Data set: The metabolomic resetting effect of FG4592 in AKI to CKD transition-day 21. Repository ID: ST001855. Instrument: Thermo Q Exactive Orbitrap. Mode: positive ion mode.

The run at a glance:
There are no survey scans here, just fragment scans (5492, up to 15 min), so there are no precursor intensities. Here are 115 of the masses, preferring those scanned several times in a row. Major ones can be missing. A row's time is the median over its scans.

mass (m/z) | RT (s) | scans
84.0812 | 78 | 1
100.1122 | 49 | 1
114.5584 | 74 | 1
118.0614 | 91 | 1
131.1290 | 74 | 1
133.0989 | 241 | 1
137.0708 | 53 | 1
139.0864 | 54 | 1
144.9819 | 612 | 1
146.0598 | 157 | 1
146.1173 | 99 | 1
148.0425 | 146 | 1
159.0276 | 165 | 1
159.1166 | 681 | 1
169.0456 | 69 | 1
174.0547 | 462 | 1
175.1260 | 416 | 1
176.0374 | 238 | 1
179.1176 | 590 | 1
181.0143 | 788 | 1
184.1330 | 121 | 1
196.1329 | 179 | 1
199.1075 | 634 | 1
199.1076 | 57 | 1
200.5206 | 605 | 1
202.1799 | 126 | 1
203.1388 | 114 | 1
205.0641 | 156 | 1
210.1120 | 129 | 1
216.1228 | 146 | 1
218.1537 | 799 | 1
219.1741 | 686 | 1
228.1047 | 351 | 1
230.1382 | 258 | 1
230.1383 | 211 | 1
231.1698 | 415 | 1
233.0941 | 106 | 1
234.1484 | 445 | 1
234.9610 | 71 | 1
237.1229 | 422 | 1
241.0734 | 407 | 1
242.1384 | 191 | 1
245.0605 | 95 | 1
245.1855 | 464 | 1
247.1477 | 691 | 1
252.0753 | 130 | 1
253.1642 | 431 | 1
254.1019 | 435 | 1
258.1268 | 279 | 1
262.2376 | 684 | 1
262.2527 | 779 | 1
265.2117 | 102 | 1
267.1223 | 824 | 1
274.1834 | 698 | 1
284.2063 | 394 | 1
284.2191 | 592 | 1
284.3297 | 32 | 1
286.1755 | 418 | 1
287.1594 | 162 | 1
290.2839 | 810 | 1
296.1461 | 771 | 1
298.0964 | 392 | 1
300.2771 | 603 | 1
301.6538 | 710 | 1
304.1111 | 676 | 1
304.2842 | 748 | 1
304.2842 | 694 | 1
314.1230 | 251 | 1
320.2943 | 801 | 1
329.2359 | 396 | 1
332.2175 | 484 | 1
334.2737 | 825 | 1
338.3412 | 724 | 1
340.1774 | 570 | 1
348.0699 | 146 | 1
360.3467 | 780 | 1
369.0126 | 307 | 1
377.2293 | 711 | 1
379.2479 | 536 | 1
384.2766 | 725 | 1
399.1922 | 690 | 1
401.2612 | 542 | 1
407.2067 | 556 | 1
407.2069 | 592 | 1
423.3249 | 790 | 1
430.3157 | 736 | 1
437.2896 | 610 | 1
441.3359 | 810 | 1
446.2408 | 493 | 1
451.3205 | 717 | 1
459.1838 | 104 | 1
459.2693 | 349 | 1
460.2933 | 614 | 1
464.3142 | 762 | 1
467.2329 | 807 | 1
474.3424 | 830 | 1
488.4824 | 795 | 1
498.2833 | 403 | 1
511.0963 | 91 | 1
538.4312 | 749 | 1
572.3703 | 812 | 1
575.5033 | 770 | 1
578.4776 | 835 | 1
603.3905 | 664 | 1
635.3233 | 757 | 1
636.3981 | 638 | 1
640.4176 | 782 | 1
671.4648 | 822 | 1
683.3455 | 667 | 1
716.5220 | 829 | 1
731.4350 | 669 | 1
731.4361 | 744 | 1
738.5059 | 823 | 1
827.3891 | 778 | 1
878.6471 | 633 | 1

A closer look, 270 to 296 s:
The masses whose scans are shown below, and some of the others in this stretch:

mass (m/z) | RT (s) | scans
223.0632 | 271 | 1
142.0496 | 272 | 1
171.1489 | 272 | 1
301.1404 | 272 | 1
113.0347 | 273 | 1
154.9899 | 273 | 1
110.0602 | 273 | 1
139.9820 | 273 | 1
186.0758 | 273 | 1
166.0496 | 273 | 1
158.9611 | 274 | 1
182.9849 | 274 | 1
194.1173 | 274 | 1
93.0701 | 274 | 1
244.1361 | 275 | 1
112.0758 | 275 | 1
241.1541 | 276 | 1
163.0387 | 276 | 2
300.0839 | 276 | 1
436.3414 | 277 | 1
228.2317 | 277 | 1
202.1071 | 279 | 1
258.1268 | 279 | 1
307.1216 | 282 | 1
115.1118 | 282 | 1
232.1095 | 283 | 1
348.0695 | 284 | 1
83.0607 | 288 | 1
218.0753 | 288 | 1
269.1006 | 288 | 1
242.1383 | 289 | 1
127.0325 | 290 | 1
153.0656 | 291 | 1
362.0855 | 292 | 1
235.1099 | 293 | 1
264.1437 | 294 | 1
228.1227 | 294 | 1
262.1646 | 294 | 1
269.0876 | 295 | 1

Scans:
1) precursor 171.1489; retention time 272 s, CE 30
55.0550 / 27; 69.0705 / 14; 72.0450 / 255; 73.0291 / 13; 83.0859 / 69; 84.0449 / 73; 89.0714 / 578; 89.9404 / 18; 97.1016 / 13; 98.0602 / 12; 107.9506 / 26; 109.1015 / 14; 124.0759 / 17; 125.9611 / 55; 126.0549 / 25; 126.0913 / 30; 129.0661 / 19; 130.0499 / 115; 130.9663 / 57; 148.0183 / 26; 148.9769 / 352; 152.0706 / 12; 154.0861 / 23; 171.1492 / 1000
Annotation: Ion formula probably C9H19N2O+. Confidence 0.66.
Structure candidates for C9H18N2O [M+H]+, most likely first: 3-Cyclohexyl-1,1-dimethylurea, CN(C)C(=O)NC1CCCCC1 0.40 | something else 0.60
Peak assignments: 171.1492: C9H19N2O+ precursor | 126.0913: C7H12NO+ (C2H7N lost) | 89.0714: C3H9N2O+ (C6H10 lost) | 84.0449: C4H6NO+ (C5H13N lost) | 83.0859: C6H11+ (C3H8N2O lost) | 72.0450: C3H6NO+ (C6H13N lost) | 55.0550: C4H7+

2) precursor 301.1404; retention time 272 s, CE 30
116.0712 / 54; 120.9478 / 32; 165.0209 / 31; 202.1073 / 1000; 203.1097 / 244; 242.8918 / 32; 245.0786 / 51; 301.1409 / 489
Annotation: Ion formula probably C16H22NaO4+. This scan alone may not settle the call. Much of the strong signal is not assigned to this ion.

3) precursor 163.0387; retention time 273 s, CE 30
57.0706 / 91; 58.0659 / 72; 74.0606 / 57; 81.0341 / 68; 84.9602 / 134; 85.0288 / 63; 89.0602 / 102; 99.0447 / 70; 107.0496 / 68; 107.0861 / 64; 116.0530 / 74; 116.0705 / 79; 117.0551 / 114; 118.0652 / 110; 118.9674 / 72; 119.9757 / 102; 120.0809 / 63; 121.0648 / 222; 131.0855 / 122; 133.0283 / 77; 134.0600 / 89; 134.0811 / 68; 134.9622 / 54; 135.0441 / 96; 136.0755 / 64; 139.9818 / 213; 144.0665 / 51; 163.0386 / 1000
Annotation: Losses from the precursor: CO to 135.0441, CH2O to 133.0283. Low-mass fragments fit 116.0705 C5H10NO2+, 107.0496 C7H7O+, 99.0447 C5H7O2+, 89.0602 C4H9O2+, 85.0288 C4H5O2+, 81.0341 C5H5O+, 74.0606 C3H8NO+, 58.0659 C3H8N+. Formula: undetermined. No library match. The spectrum may be mixed.

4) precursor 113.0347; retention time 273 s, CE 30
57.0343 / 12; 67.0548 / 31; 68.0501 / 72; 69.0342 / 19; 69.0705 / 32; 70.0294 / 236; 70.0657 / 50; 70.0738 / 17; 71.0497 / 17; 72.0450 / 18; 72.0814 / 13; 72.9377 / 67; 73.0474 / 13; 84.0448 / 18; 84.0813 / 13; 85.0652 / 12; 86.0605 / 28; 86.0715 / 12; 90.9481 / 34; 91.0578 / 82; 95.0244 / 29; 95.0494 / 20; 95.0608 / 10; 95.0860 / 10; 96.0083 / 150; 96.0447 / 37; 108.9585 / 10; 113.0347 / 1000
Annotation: Tentatively Uracil, O=c1cc[nH]c(=O)[nH]1 (C4H4N2O2, [M+H]+).

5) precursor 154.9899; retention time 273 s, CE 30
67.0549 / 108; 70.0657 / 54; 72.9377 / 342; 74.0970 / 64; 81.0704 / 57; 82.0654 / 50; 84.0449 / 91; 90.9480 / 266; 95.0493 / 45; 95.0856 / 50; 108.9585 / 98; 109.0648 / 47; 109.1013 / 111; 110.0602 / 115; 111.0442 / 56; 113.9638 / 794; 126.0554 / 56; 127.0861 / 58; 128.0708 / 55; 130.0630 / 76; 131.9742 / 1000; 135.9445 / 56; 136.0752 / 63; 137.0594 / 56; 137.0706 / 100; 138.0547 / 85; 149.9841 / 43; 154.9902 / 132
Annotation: Likely inorganic or metal-containing ion. Confidence 0.80.

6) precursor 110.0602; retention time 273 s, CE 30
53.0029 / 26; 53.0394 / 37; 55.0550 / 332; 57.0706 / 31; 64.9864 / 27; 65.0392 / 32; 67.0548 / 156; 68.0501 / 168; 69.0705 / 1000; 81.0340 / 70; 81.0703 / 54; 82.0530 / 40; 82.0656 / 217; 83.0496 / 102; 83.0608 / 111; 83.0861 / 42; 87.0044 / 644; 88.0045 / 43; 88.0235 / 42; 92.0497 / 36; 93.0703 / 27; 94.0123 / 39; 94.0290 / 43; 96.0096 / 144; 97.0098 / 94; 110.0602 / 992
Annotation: Ion formula probably C6H8NO+. Another ion of the same compound would help confirm this.

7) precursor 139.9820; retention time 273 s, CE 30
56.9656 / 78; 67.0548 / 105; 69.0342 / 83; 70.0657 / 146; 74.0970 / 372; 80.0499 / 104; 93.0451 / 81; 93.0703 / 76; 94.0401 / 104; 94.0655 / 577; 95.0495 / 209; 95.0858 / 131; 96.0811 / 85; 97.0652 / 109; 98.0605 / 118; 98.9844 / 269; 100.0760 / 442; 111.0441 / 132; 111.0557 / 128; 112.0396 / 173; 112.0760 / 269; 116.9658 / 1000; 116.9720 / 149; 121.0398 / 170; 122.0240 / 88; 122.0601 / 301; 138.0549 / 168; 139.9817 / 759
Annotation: Formula: undetermined. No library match. The spectrum may be mixed.

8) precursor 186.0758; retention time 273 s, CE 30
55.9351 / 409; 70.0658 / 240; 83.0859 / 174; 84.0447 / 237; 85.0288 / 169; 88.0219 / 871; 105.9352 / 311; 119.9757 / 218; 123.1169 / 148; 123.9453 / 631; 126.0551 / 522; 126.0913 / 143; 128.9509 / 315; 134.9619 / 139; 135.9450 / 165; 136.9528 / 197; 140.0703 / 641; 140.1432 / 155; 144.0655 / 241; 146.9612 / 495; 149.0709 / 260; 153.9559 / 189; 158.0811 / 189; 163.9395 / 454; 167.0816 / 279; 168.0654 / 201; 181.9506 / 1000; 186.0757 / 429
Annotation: Ion formula probably C8H12NO4+. The spectrum may be mixed.

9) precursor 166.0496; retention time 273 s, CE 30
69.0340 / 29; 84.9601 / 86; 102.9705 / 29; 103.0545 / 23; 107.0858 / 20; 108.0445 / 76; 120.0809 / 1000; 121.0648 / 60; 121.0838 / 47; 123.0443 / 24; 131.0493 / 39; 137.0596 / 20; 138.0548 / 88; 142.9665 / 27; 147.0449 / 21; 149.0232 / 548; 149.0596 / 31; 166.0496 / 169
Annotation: Ion formula probably C8H8NO3+. The spectrum may be mixed.

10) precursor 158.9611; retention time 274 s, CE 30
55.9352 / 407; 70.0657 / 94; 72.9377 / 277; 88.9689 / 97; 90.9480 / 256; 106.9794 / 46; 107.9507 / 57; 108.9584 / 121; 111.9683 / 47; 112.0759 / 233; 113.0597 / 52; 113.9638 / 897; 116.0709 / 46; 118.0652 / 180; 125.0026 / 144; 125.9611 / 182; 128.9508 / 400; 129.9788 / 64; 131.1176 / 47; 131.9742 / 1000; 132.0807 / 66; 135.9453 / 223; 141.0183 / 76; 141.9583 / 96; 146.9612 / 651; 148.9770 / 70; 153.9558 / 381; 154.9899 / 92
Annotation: Likely inorganic or metal-containing ion. Confidence 0.80.

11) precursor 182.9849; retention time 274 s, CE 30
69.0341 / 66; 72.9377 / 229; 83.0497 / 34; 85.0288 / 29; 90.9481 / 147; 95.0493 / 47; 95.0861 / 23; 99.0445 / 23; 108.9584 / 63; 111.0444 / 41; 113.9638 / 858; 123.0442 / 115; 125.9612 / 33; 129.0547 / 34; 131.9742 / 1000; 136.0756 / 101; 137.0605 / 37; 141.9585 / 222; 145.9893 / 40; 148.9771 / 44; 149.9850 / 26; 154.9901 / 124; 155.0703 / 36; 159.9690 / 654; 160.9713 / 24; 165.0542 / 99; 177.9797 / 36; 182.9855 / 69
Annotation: Likely inorganic or metal-containing ion. Confidence 0.80.

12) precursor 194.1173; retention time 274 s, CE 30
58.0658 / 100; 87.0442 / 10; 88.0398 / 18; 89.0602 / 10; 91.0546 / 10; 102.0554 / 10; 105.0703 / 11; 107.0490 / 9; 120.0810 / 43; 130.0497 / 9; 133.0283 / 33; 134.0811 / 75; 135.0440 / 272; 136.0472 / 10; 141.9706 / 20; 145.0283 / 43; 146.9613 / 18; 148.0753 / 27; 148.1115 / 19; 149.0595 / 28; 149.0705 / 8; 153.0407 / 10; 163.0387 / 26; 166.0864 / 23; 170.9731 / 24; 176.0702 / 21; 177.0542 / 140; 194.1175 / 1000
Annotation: Ion formula probably C11H16NO2+. Confidence 0.79.
Structure candidates for C11H16NO2 [M]+, most likely first: (4-carboxyphenyl)methyl-trimethylazanium, C[N+](C)(C)Cc1ccc(C(=O)O)cc1 0.16 | something else 0.84
Peak assignments: 194.1175: C11H16NO2+ precursor | 166.0864: C9H12NO2+ (C2H4 lost) | 149.0595: C9H9O2+ (C2H7N lost) | 148.1115: C10H14N+ (CH2O2 lost) | 148.0753: C9H10NO+ (C2H6O lost) | 135.0440: C8H7O2+ (C3H9N lost) | 120.0810: C8H10N+ (C3H6O2 lost) | 105.0703: C8H9+ (C3H7NO2 lost) | 88.0398: C3H6NO2+ | 58.0658: C3H8N+

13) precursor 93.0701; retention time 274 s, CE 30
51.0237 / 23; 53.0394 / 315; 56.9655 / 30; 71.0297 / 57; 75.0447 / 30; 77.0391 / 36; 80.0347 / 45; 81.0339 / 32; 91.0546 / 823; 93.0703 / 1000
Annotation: Composition C7H9+; not identified further.

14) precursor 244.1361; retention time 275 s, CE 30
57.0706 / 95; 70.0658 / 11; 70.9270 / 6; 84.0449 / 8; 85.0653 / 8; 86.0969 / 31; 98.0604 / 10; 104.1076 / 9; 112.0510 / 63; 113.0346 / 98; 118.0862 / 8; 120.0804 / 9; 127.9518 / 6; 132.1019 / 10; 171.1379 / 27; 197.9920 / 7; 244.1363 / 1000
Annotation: Low-mass fragments fit 132.1019 C6H14NO2+, 118.0862 C5H12NO2+, 104.1076 C5H14NO+, 98.0604 C5H8NO+, 86.0969 C5H12N+, 85.0653 C5H9O+, 84.0449 C4H6NO+, 70.0658 C4H8N+, 57.0706 C4H9+. Formula: undetermined. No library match.

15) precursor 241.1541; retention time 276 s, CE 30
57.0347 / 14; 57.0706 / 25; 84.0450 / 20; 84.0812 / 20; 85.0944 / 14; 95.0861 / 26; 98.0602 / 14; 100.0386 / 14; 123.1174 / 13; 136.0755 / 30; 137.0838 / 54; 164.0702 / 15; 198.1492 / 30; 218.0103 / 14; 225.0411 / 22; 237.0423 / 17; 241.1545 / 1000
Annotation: Ion formula probably C12H21N2O3+. Confidence 0.76.
Peak assignments: 241.1545: C12H21N2O3+ precursor | 198.1492: C11H20NO2+ (HNCO lost) | 164.0702: C9H10NO2+ | 137.0838: C8H11NO+• | 136.0755: C8H10NO+ | 123.1174: C9H15+ | 100.0386: C4H6NO2+ | 98.0602: C5H8NO+ | 95.0861: C7H11+ | 84.0812: C5H10N+ | 84.0450: C4H6NO+ | 57.0706: C4H9+

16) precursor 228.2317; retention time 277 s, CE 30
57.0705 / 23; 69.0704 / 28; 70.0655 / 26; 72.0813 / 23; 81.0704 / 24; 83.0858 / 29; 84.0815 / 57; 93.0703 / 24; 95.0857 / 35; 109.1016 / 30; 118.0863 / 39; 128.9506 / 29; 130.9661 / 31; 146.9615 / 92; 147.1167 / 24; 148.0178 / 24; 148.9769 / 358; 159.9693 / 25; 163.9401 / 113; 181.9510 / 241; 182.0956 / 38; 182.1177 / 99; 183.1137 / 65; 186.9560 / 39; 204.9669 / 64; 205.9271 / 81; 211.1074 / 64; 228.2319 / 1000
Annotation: Ion formula probably C14H30NO+. The call may need more than this one scan. The spectrum may be mixed.

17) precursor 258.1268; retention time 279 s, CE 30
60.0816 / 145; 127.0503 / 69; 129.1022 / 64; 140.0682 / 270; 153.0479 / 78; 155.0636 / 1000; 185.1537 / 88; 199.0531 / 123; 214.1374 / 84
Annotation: Ion formula probably C11H20N3O2S+. Confidence 0.81.
Peak assignments: 214.1374: C10H20N3S+ (CO2 lost) | 199.0531: C8H11N2O2S+ (C3H9N lost) | 155.0636: C7H11N2S+ | 153.0479: C7H9N2S+ | 129.1022: C6H13N2O+ | 127.0503: C5H7N2O2+ | 60.0816: C3H10N+

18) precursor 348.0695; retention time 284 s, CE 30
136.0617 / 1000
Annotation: Ion C10H15N5O7P+, likely [M+H]+ of C10H14N5O7P; structure open. Confidence 0.71.
Structure candidates for C10H14N5O7P [M+H]+, most likely first: 2'-Adenylic acid, Nc1ncnc2c1ncn2C1OC(CO)C(O)C1OP(=O)(O)O 0.28 | 3'-AMP, Nc1ncnc2c1ncn2C1OC(CO)C(OP(=O)(O)O)C1O 0.03 | adenosine 5'-monophosphate, Nc1ncnc2c1ncn2C1OC(COP(=O)(O)O)C(O)C1O 0.03 | something else 0.66

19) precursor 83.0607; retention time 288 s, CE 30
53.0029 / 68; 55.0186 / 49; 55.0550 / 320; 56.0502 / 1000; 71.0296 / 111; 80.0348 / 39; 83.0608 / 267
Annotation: Ion C4H7N2+, likely [M+H]+ of C4H6N2; structure open. Confidence 0.96.
Structure candidates for C4H6N2 [M+H]+, most likely first: Fomepizole, Cc1cn[nH]c1 0.48 | 4-methylimidazole, Cc1cnc[nH]1 0.06 | something else 0.46
Peak assignments: 83.0608: C4H7N2+ precursor | 56.0502: C3H6N+ (HCN lost)

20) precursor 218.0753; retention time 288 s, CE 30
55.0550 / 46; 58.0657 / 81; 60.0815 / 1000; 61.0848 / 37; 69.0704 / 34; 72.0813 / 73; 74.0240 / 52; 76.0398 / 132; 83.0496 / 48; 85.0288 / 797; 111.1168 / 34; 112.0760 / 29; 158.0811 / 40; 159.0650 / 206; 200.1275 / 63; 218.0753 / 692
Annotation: Low-mass fragments fit 76.0398 C2H6NO2+, 74.0240 C2H4NO2+. Formula: undetermined. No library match. The spectrum may be mixed.

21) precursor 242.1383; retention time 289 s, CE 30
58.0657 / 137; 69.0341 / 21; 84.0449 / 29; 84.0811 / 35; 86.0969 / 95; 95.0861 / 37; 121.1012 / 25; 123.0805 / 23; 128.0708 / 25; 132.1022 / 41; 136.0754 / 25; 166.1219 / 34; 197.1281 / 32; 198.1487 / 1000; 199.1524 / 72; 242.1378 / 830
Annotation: Composition C12H20NO4+; not identified further. Confidence 0.99.
Peak assignments: 242.1378: C12H20NO4+ precursor | 198.1487: C11H20NO2+ (CO2 lost) | 132.1022: C6H14NO2+ | 86.0969: C5H12N+ | 58.0657: C3H8N+

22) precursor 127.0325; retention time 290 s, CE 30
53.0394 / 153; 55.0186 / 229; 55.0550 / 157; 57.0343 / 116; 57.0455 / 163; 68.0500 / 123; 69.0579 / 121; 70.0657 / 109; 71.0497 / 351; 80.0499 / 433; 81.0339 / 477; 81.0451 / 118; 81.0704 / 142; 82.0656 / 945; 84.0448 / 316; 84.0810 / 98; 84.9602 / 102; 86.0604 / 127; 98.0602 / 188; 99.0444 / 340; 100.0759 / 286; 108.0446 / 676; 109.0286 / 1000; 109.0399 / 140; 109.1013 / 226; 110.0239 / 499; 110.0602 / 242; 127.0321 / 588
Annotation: Low-mass fragments fit 81.0451 C4H5N2+, 80.0499 C5H6N+, 68.0500 C4H6N+. Formula: undetermined. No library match. The spectrum may be mixed.

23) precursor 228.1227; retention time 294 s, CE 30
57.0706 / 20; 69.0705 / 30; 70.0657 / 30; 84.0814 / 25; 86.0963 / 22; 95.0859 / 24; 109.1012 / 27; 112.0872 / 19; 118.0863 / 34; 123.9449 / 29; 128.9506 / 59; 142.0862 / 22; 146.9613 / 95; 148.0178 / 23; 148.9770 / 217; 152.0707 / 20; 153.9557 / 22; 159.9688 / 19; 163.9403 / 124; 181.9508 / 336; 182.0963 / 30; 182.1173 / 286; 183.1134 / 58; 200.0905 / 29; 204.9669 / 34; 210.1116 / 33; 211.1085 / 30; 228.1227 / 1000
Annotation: Composition C11H18NO4+; not identified further. May be an in-source fragment.

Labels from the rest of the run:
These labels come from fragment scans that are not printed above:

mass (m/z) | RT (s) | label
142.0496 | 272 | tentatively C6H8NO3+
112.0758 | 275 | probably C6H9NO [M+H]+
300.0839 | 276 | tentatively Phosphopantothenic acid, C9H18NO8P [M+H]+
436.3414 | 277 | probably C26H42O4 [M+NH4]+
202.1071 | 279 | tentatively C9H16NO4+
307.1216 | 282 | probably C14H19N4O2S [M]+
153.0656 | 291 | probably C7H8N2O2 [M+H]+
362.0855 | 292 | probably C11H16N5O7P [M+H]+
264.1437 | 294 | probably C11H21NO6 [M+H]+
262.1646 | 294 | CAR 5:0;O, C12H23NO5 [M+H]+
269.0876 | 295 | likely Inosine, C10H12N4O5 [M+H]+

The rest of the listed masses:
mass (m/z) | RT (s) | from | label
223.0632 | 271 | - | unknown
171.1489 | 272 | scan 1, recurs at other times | tentatively C9H19N2O+ (perhaps background, or a peak's tail)
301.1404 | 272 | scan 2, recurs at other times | tentatively C16H22NaO4+ (the spectrum may be mixed) (perhaps background, or a peak's tail)
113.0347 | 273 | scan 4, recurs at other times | tentatively Uracil, C4H4N2O2 [M+H]+ (perhaps background, or a peak's tail)
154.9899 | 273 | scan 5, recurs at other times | probably an inorganic or metal-containing ion (perhaps background, or a peak's tail)
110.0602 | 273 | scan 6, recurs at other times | tentatively C6H8NO+ (perhaps background, or a peak's tail)
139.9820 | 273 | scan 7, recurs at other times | unknown (perhaps background, or a peak's tail)
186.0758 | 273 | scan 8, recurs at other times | tentatively C8H12NO4+ (the spectrum may be mixed) (perhaps background, or a peak's tail)
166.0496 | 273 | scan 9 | tentatively C8H8NO3+ (the spectrum may be mixed)
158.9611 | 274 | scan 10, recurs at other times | probably an inorganic or metal-containing ion (perhaps background, or a peak's tail)
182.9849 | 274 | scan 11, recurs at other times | probably an inorganic or metal-containing ion (perhaps background, or a peak's tail)
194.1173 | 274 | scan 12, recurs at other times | tentatively C11H16NO2+ (perhaps background, or a peak's tail)
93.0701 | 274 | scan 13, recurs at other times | probably C7H9+ (perhaps background, or a peak's tail)
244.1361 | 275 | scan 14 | unknown
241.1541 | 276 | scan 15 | tentatively C12H21N2O3+
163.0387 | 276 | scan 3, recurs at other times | unknown (perhaps background, or a peak's tail)
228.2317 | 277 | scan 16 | tentatively C14H30NO+ (the spectrum may be mixed)
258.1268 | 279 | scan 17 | tentatively C11H20N3O2S+
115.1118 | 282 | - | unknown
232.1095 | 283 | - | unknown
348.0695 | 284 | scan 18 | probably C10H14N5O7P [M+H]+
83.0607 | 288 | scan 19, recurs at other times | probably C4H6N2 [M+H]+ (perhaps background, or a peak's tail)
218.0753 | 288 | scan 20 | unknown
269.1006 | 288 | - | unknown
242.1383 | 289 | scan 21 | C12H20NO4+
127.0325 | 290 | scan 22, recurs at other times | unknown (perhaps background, or a peak's tail)
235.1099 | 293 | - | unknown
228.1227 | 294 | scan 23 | probably C11H18NO4+